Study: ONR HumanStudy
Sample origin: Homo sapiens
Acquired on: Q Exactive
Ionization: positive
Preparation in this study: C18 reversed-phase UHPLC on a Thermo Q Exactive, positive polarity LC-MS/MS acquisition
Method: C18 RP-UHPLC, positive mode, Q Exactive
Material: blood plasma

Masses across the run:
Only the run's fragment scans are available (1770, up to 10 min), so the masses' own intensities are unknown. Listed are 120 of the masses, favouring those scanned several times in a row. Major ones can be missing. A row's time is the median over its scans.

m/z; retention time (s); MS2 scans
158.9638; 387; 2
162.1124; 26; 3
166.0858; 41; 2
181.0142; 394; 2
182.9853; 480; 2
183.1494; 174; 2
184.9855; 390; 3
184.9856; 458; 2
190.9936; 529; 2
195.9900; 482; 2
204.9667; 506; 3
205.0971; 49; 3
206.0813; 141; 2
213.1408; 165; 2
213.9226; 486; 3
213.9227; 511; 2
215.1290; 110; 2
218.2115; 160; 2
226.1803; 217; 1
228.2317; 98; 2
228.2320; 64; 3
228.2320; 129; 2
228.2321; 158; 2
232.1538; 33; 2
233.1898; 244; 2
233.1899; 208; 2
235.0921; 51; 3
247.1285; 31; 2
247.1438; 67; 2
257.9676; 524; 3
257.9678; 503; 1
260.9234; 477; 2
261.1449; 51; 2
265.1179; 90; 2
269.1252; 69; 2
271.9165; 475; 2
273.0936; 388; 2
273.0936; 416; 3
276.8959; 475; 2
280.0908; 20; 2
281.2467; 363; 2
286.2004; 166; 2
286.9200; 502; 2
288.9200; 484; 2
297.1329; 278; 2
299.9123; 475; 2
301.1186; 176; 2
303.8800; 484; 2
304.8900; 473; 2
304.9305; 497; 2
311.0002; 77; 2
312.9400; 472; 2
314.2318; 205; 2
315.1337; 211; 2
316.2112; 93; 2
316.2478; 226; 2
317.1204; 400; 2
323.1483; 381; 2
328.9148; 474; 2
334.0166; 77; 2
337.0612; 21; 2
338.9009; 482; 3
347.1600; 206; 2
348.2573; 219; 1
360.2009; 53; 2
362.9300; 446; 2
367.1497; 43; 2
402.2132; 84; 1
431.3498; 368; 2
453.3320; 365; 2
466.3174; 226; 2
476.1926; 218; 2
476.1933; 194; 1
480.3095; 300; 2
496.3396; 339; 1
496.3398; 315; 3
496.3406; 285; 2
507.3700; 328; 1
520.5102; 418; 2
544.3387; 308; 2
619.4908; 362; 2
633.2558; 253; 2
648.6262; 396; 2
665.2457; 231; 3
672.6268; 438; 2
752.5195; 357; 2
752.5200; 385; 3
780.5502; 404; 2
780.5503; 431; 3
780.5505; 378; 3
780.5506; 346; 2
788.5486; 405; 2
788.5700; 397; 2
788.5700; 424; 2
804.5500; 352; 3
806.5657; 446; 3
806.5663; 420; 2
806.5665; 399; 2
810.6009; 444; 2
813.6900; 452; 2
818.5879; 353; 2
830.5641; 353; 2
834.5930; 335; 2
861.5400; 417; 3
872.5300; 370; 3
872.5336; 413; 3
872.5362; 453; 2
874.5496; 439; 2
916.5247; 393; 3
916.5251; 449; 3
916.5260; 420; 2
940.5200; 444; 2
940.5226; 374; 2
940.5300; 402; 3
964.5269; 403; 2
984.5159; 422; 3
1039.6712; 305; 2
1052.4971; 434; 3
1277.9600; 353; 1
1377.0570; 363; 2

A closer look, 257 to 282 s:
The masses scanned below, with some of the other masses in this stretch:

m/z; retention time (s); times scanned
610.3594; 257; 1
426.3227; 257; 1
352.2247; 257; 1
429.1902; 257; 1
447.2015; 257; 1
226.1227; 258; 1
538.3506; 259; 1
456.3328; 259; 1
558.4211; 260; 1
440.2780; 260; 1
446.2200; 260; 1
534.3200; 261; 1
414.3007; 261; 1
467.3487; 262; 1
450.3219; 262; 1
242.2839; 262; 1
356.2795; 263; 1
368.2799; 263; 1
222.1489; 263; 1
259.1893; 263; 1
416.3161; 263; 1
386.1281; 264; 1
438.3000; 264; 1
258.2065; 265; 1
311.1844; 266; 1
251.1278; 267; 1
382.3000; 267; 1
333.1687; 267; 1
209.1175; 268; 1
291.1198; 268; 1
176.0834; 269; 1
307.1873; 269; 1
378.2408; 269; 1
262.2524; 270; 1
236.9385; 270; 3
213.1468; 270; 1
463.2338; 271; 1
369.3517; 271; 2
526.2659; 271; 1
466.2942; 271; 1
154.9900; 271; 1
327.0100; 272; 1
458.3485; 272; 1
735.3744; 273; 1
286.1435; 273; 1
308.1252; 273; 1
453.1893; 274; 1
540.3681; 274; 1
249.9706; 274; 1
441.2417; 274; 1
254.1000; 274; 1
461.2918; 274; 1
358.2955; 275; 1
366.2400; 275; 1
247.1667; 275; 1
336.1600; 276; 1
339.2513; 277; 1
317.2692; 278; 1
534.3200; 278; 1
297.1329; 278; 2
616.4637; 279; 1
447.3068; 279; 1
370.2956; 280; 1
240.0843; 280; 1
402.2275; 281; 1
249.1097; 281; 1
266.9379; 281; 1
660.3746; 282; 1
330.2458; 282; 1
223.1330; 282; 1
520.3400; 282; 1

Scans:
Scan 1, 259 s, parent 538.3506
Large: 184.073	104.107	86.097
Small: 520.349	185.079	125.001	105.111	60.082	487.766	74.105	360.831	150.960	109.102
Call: [M+H]+ of LPC 18:1;O, C26H52NO8P. Estimated probability 0.90.
Assigned peaks:
- 86.097 C5H12N+
- 104.107 C5H14NO+
- 184.073 C5H15NO4P+

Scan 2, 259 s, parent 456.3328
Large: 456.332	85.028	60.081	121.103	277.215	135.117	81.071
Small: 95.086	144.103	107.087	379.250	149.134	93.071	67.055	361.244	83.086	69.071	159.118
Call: Lipid: CAR 18:2;O2 (C25H45NO6, [M+H]+). The places of the oxygens and of any double bond are not determined.
Assigned peaks:
- 60.081 C3H10N+
- 67.055 C5H7+
- 81.071 C6H9+
- 85.028 C4H5O2+
- 93.071 C7H9+
- 95.086 C7H11+
- 135.117 C10H15+
- 277.215 C18H29O2+
- 379.250 C22H35O5+
- 456.332 precursor

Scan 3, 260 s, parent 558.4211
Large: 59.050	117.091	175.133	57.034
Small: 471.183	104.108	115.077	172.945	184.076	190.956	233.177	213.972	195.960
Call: PPG (9), CC(O)COC(C)COC(C)COC(C)COC(C)COC(C)COC(C)COC(C)COC(C)CO; C27H56O10, [M+NH4]+. No standard was run. Estimated probability 0.94. Class: Organooxygen compounds.
Structure candidates for C27H56O10 [M+NH4]+, most likely first:
- PPG (9), CC(O)COC(C)COC(C)COC(C)COC(C)COC(C)COC(C)COC(C)COC(C)CO, p=94%
- something else, p=6%
Assigned peaks:
- 57.034 C3H5O+
- 59.050 C3H7O+
- 117.091 C6H13O2+
- 175.133 C9H19O3+
- 184.076 C12H10NO+

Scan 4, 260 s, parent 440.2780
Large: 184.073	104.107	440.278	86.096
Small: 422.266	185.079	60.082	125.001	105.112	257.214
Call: lysophosphatidylcholine; LPC 12:0; C20H42NO7P; [M+H]+.
Assigned peaks:
- 60.082 C3H10N+
- 86.096 C5H12N+
- 104.107 C5H14NO+
- 184.073 C5H15NO4P+
- 422.266 C20H41NO6P+ (H2O lost)
- 440.278 precursor

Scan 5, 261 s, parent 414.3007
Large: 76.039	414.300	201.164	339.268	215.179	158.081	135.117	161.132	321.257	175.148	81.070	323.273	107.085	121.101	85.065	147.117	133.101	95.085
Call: Ion formula C26H40NO3+; adduct and structure open. Estimated probability 1.00. Class: Steroids and steroid derivatives. May be an in-source fragment.
Assigned peaks:
- 76.039 C2H6NO2+
- 81.070 C6H9+
- 85.065 C5H9O+
- 95.085 C7H11+
- 107.085 C8H11+
- 121.101 C9H13+
- 133.101 C10H13+
- 135.117 C10H15+
- 147.117 C11H15+
- 158.081 C7H12NO3+
- 161.132 C12H17+
- 175.148 C13H19+
- 201.164 C15H21+
- 215.179 C16H23+
- 321.257 C24H33+ (C2H7NO3 lost)
- 323.273 C24H35+ (C2H5NO3 lost)
- 339.268 C24H35O+ (C2H5NO2 lost)
- 414.300 precursor

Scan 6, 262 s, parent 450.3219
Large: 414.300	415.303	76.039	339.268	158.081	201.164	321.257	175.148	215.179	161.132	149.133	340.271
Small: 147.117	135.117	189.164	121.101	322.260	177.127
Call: [M+H]+, C26H43NO5, CC(CCC(=O)NCC(=O)O)C1CCC2C3C(O)CC4CC(O)CCC4(C)C3CCC12C, Glycoursodeoxycholic acid [level 2].
Assigned peaks:
- 76.039 C2H6NO2+
- 121.101 C9H13+
- 135.117 C10H15+
- 147.117 C11H15+
- 149.133 C11H17+
- 158.081 C7H12NO3+ from *C(C)CCC(=O)NCC(=O)O
- 161.132 C12H17+
- 175.148 C13H19+
- 177.127 C12H17O+
- 189.164 C14H21+
- 201.164 C15H21+
- 215.179 C16H23+
- 321.257 C24H33+
- 339.268 C24H35O+
- 414.300 C26H40NO3+ (2 H2O lost)

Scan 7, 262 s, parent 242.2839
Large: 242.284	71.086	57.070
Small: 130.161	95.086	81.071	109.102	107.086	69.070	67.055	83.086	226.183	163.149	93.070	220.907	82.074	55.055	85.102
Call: Ion formula C16H36N+; adduct and structure open. Estimated probability 1.00.
Assigned peaks:
- 55.055 C4H7+
- 57.070 C4H9+
- 69.070 C5H9+
- 71.086 C5H11+
- 83.086 C6H11+
- 85.102 C6H13+
- 242.284 precursor

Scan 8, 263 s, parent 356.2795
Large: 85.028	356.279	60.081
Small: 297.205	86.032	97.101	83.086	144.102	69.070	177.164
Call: Lipid: CAR 13:1 (C20H37NO4, [M+H]+). Double-bond position and branching are not determined.
Assigned peaks:
- 60.081 C3H10N+
- 85.028 C4H5O2+
- 97.101 C7H13+
- 297.205 C17H29O4+ (C3H9N lost)
- 356.279 precursor

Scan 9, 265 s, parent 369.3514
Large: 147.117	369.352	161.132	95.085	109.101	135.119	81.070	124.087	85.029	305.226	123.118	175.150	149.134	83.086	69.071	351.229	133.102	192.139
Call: Ion formula C27H45+; adduct and structure open. Estimated probability 1.00. Class: Steroids and steroid derivatives.
Structure candidates, most likely first:
- Cholestan-3-One, CC(C)CCCC(C)C1CCC2C3CCC4CC(=O)CCC4(C)C3CCC12C as [M+H-H2O]+, p=18%
- 5-beta-cholestan-3-beta,6-beta-diol, CC(C)CCCC(C)C1CCC2C3CC(O)C4CC(O)CCC4(C)C3CCC12C as [M+H-2H2O]+, p=7%
- 5beta-cholestane-3alpha,7alpha-diol, CC(C)CCCC(C)C1CCC2C3C(O)CC4CC(O)CCC4(C)C3CCC12C as [M+H-2H2O]+, p=6%
- 5alpha-Hydroxycholesterol, CC(C)CCCC(C)C1CCC2C3CCC4(O)CC(O)CCC4(C)C3CCC12C as [M+H-2H2O]+, p=6%
- CC(C)CCCC(C)C1CCC2C3CCC4CC(O)CC(O)C4(C)C3CCC12C as [M+H-2H2O]+, p=5%
- something else, p=58%
Assigned peaks:
- 69.071 C5H9+
- 81.070 C6H9+
- 83.086 C6H11+
- 95.085 C7H11+
- 109.101 C8H13+
- 133.102 C10H13+
- 147.117 C11H15+
- 161.132 C12H17+
- 369.352 precursor

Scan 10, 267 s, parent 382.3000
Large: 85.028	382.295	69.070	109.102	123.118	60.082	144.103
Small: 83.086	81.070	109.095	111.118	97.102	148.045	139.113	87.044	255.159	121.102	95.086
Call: Small ions: 111.118 C8H15+, 97.102 C7H13+, 85.028 C4H5O2+, 83.086 C6H11+, 81.070 C6H9+, 69.070 C5H9+, 60.082 C3H10N+.

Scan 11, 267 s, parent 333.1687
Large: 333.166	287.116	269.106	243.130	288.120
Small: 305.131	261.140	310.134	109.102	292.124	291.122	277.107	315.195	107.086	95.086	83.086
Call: Ion formula probably C17H26NaO5+. Another ion of the same compound would help confirm this. Some main peaks are unassigned, so the spectrum may be mixed.

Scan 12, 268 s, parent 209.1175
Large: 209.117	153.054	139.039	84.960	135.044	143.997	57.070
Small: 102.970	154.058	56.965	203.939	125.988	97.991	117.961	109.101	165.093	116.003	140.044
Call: Ion formula probably C12H17O3+. May be an in-source fragment. Estimated probability 0.72.
Assigned peaks:
- 57.070 C4H9+
- 109.101 C8H13+
- 135.044 C8H7O2+ (C4H10O lost)
- 139.039 C7H7O3+ (C5H10 lost)
- 153.054 C8H9O3+ (C4H8 lost)
- 209.117 precursor

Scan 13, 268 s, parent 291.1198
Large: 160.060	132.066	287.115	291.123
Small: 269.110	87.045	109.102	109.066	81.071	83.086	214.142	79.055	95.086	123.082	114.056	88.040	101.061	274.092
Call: Ion formula C14H20NaO5+; adduct and structure open. Another ion of the same compound would help confirm this. Some main peaks are unassigned, so the spectrum may be mixed.

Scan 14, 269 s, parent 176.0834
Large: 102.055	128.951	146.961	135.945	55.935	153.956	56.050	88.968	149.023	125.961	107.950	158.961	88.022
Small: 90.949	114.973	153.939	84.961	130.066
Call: Reads as calcium adduct ion (CaC5H16N2O2+). Estimated probability 0.56.

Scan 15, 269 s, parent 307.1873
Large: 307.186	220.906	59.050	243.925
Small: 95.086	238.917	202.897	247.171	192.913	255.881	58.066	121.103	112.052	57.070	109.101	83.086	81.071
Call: Small ions: 109.101 C8H13+, 95.086 C7H11+, 83.086 C6H11+, 81.071 C6H9+, 59.050 C3H7O+, 58.066 C3H8N+, 57.070 C4H9+.

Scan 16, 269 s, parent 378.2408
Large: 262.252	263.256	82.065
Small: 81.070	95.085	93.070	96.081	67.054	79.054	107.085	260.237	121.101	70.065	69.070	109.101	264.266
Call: Ion formula C18H37NO5P+; adduct and structure open.

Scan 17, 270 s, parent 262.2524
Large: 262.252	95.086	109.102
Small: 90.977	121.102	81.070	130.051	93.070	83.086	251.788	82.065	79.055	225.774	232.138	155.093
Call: Ion C18H32N+, likely [M+H]+ of C18H31N; structure open. Estimated probability 0.72.
Structure candidates for C18H31N [M+H]+, most likely first:
- 5-deca-1,3-dienyl-1,2,3,5,6,7,8,8a-octahydroindolizine, CCCCCCC=CC=CC1CCCC2CCCN12, p=13%
- something else, p=87%
Assigned peaks:
- 79.055 C6H7+
- 81.070 C6H9+
- 82.065 C5H8N+
- 83.086 C6H11+
- 93.070 C7H9+
- 95.086 C7H11+
- 109.102 C8H13+
- 121.102 C9H13+
- 262.252 precursor

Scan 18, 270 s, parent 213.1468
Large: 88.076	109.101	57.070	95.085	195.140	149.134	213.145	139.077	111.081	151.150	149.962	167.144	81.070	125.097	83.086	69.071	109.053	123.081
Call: Ion formula probably C12H21O3+. This scan alone may not settle the call.

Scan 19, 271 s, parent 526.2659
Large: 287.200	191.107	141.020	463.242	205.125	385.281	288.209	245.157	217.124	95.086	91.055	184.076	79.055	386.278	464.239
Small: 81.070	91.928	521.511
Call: Ion formula C26H40NO10+; adduct and structure open. This scan alone may not settle the call. Estimated probability 0.93.
Assigned peaks:
- 79.055 C6H7+
- 81.070 C6H9+
- 91.055 C7H7+
- 95.086 C7H11+
- 184.076 C12H10NO+
- 191.107 C12H15O2+
- 287.200 C19H27O2+
- 288.209 C19H28O2+•
- 463.242 C21H37NO10+•
- 464.239 C25H36O8+•

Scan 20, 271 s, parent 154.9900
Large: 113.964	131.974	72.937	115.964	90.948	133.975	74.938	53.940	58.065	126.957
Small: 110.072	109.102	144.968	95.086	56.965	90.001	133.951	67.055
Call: Likely inorganic or metal-containing ion. Estimated probability 0.80.

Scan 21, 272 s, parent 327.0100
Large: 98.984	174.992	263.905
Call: Ion formula probably C9H19Cl3O4P+. Estimated probability 0.70.

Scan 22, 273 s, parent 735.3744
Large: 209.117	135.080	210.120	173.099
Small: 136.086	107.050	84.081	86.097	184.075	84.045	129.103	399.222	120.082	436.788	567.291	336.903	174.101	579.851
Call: Ion formula probably C42H55O11+. Another ion of the same compound would help confirm this. Estimated probability 0.77.
Assigned peaks:
- 135.080 C9H11O+
- 209.117 C12H17O3+

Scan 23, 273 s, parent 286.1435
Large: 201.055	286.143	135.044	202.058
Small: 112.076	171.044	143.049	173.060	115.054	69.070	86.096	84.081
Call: Piperine, C17H19NO3, [M+H]+, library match (level 2). SMILES O=C(C=CC=Cc1ccc2c(c1)OCO2)N1CCCCC1 A positional isomer or stereoisomer could give the same spectrum.
Assigned peaks:
- 69.070 C5H9+
- 84.081 C5H10N+ tetrahydropyridinium (piperidine type)
- 86.096 C5H12N+ from *N1CCCCC1
- 112.076 C6H10NO+ from *C(=O)N1CCCCC1
- 115.054 C9H7+
- 135.044 C8H7O2+
- 143.049 C10H7O+
- 171.044 C11H7O2+
- 173.060 C11H9O2+ from *C=CC=Cc1ccc2c(c1)OCO2
- 201.055 C12H9O3+ from *C(=O)C=CC=Cc1ccc2c(c1)OCO2
- 286.143 precursor

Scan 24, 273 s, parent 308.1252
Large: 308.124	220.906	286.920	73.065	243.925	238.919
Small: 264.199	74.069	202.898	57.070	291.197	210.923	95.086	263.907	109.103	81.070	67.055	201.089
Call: Elutes with scan 23, and together they fit one molecule, C17H19NO3, as [M+H]+ there and [M+Na]+ here. The ion is then C17H19NNaO3+.

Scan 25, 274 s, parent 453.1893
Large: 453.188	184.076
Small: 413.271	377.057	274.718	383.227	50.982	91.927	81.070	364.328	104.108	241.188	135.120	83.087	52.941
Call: Small ions: 104.108 C5H14NO+, 81.070 C6H9+.

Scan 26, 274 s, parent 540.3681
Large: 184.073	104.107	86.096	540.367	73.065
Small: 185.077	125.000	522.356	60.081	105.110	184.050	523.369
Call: Tentatively CCCCCCCCCCCCCCCCCC(=O)OCC(COP(=O)([O-])OCC[N+](C)(C)C)OO or a related isomer (C26H54NO8P, [M+H]+). Estimated probability 0.51. Class: Glycerophospholipids. This scan alone may not settle the call.
Assigned peaks:
- 60.081 C3H10N+
- 73.065 C4H9O+
- 86.096 C5H12N+
- 104.107 C5H14NO+
- 125.000 C2H6O4P+
- 184.073 C5H15NO4P+
- 522.356 C26H53NO7P+ (H2O lost)
- 540.367 precursor

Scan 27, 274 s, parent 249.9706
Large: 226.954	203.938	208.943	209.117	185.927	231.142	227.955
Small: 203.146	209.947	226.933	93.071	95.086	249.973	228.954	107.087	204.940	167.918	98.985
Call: Likely inorganic or metal-containing ion. Estimated probability 0.80.

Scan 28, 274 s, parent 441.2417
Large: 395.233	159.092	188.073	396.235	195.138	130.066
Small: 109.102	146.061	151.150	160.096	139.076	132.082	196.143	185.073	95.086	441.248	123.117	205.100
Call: Ion formula probably C22H37N2O5S+. Another ion of the same compound would help confirm this.

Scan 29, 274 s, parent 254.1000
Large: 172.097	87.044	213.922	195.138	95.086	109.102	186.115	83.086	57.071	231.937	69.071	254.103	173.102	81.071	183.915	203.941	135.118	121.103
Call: Tentatively 2-[acetyl(2-acetyloxyethyl)amino]ethyl acetate, CC(=O)OCCN(CCOC(C)=O)C(C)=O (C10H17NO5, [M+Na]+). Estimated probability 0.66. Class: Carboxylic acids and derivatives.
Structure candidates for C10H17NO5 [M+Na]+, most likely first:
- 2-[acetyl(2-acetyloxyethyl)amino]ethyl acetate, CC(=O)OCCN(CCOC(C)=O)C(C)=O, p=66%
- something else, p=34%
Assigned peaks:
- 57.071 C4H9+
- 69.071 C5H9+
- 81.071 C6H9+
- 83.086 C6H11+
- 87.044 C4H7O2+
- 95.086 C7H11+
- 172.097 C8H14NO3+ (C2H3NaO2 lost)
- 254.103 precursor

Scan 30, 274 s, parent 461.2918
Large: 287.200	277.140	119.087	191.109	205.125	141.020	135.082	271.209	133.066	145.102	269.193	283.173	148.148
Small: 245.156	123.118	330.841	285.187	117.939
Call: Ion formula probably C27H41O6+. This scan alone may not settle the call.

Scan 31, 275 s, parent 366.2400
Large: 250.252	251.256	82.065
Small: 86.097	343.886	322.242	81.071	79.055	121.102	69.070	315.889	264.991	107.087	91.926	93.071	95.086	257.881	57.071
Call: Ion C17H37NO5P+, likely [M+H]+ of C17H36NO5P; structure open.

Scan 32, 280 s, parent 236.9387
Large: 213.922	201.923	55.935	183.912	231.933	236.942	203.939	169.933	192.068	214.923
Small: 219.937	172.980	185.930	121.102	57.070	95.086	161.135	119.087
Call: Likely inorganic or metal-containing ion. Estimated probability 0.80.

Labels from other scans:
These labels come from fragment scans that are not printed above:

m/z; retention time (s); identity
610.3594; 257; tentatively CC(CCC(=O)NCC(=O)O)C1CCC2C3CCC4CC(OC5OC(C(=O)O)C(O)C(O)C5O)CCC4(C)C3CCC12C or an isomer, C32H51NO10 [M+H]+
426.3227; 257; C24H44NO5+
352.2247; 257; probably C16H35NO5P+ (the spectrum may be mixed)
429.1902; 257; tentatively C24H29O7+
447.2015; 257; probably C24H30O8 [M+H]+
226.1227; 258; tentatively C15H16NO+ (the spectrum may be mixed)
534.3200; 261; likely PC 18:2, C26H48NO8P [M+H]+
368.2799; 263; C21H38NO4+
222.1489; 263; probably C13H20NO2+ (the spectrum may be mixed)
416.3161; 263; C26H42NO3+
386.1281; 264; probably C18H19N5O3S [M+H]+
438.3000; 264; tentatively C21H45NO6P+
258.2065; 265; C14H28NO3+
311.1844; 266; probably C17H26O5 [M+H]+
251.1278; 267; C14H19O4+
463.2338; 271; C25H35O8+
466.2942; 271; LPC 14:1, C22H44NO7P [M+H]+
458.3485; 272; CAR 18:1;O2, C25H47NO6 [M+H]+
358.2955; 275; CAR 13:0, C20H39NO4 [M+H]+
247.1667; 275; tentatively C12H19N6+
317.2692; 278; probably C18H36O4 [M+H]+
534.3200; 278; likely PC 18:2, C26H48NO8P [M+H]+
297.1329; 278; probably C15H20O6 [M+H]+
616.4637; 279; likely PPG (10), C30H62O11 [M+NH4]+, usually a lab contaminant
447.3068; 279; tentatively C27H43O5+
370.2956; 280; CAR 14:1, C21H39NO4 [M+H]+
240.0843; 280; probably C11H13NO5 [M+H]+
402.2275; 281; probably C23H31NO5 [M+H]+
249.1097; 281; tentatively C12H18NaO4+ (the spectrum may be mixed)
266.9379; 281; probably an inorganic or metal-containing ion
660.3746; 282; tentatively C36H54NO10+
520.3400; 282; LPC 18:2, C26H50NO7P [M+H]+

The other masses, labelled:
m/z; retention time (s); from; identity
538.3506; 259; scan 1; LPC 18:1;O, C26H52NO8P [M+H]+
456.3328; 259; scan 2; CAR 18:2;O2, C25H45NO6 [M+H]+
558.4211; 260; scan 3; PPG (9), C27H56O10 [M+NH4]+, usually a lab contaminant
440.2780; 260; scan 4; LPC 12:0, C20H42NO7P [M+H]+
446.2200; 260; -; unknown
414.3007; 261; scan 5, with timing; probably [M+H-2H2O]+ of the molecule that gives 450.3219 (putatively Glycoursodeoxycholic acid)
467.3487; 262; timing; probably [M+NH4]+ of the molecule that gives 450.3219 (putatively Glycoursodeoxycholic acid)
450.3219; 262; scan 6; putatively Glycoursodeoxycholic acid, C26H43NO5 [M+H]+
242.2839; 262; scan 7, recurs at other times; C16H36N+ (perhaps background, or a peak's tail)
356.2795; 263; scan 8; CAR 13:1, C20H37NO4 [M+H]+
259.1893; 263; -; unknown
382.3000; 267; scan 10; unknown
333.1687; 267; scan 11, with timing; probably [M+Na]+ of the molecule that gives 311.1844 (C17H26O5)
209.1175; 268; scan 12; tentatively C12H17O3+
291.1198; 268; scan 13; probably C14H20NaO5+ (the spectrum may be mixed)
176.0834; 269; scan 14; probably a calcium adduct ion
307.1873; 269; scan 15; unknown
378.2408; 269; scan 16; probably C18H37NO5P+
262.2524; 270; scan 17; probably C18H31N [M+H]+
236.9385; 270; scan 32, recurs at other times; probably an inorganic or metal-containing ion (perhaps background, or a peak's tail)
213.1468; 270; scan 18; tentatively C12H21O3+
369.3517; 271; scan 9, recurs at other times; C27H45+ (perhaps background, or a peak's tail)
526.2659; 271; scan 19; probably C26H40NO10+
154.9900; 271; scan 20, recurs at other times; probably an inorganic or metal-containing ion (perhaps background, or a peak's tail)
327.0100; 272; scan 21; tentatively C9H19Cl3O4P+
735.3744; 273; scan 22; tentatively C42H55O11+
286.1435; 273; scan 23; putatively Piperine, C17H19NO3 [M+H]+
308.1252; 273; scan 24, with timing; probably [M+Na]+ of the molecule that gives 286.1435 (putatively Piperine)
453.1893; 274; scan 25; unknown
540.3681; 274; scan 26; tentatively CCCCCCCCCCCCCCCCCC(=O)OCC(COP(=O)([O-])OCC[N+](C)(C)C)OO or an isomer, C26H54NO8P [M+H]+
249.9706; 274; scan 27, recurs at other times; probably an inorganic or metal-containing ion (perhaps background, or a peak's tail)
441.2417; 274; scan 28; tentatively C22H37N2O5S+
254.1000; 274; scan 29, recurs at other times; tentatively 2-[acetyl(2-acetyloxyethyl)amino]ethyl acetate, C10H17NO5 [M+Na]+, usually a lab contaminant (perhaps background, or a peak's tail)
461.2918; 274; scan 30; tentatively C27H41O6+
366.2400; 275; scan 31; probably C17H36NO5P [M+H]+
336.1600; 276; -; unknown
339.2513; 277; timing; probably [M+Na]+ of the molecule that gives 317.2692 (C18H36O4)
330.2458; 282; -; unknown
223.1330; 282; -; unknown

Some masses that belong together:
- At 262 s, 3 masses probably come from one molecule, putatively Glycoursodeoxycholic acid (C26H43NO5): 450.3219 [M+H]+, 467.3487 [M+NH4]+ and 414.3007 [M+H-2H2O]+.
- At 266 s, 2 masses probably come from one molecule, C17H26O5: 311.1844 [M+H]+ and 333.1687 [M+Na]+.
- At 273 s, 2 masses probably come from one molecule, putatively Piperine (C17H19NO3): 286.1435 [M+H]+ and 308.1252 [M+Na]+.
- At 278 s, 2 masses probably come from one molecule, C18H36O4: 317.2692 [M+H]+ and 339.2513 [M+Na]+.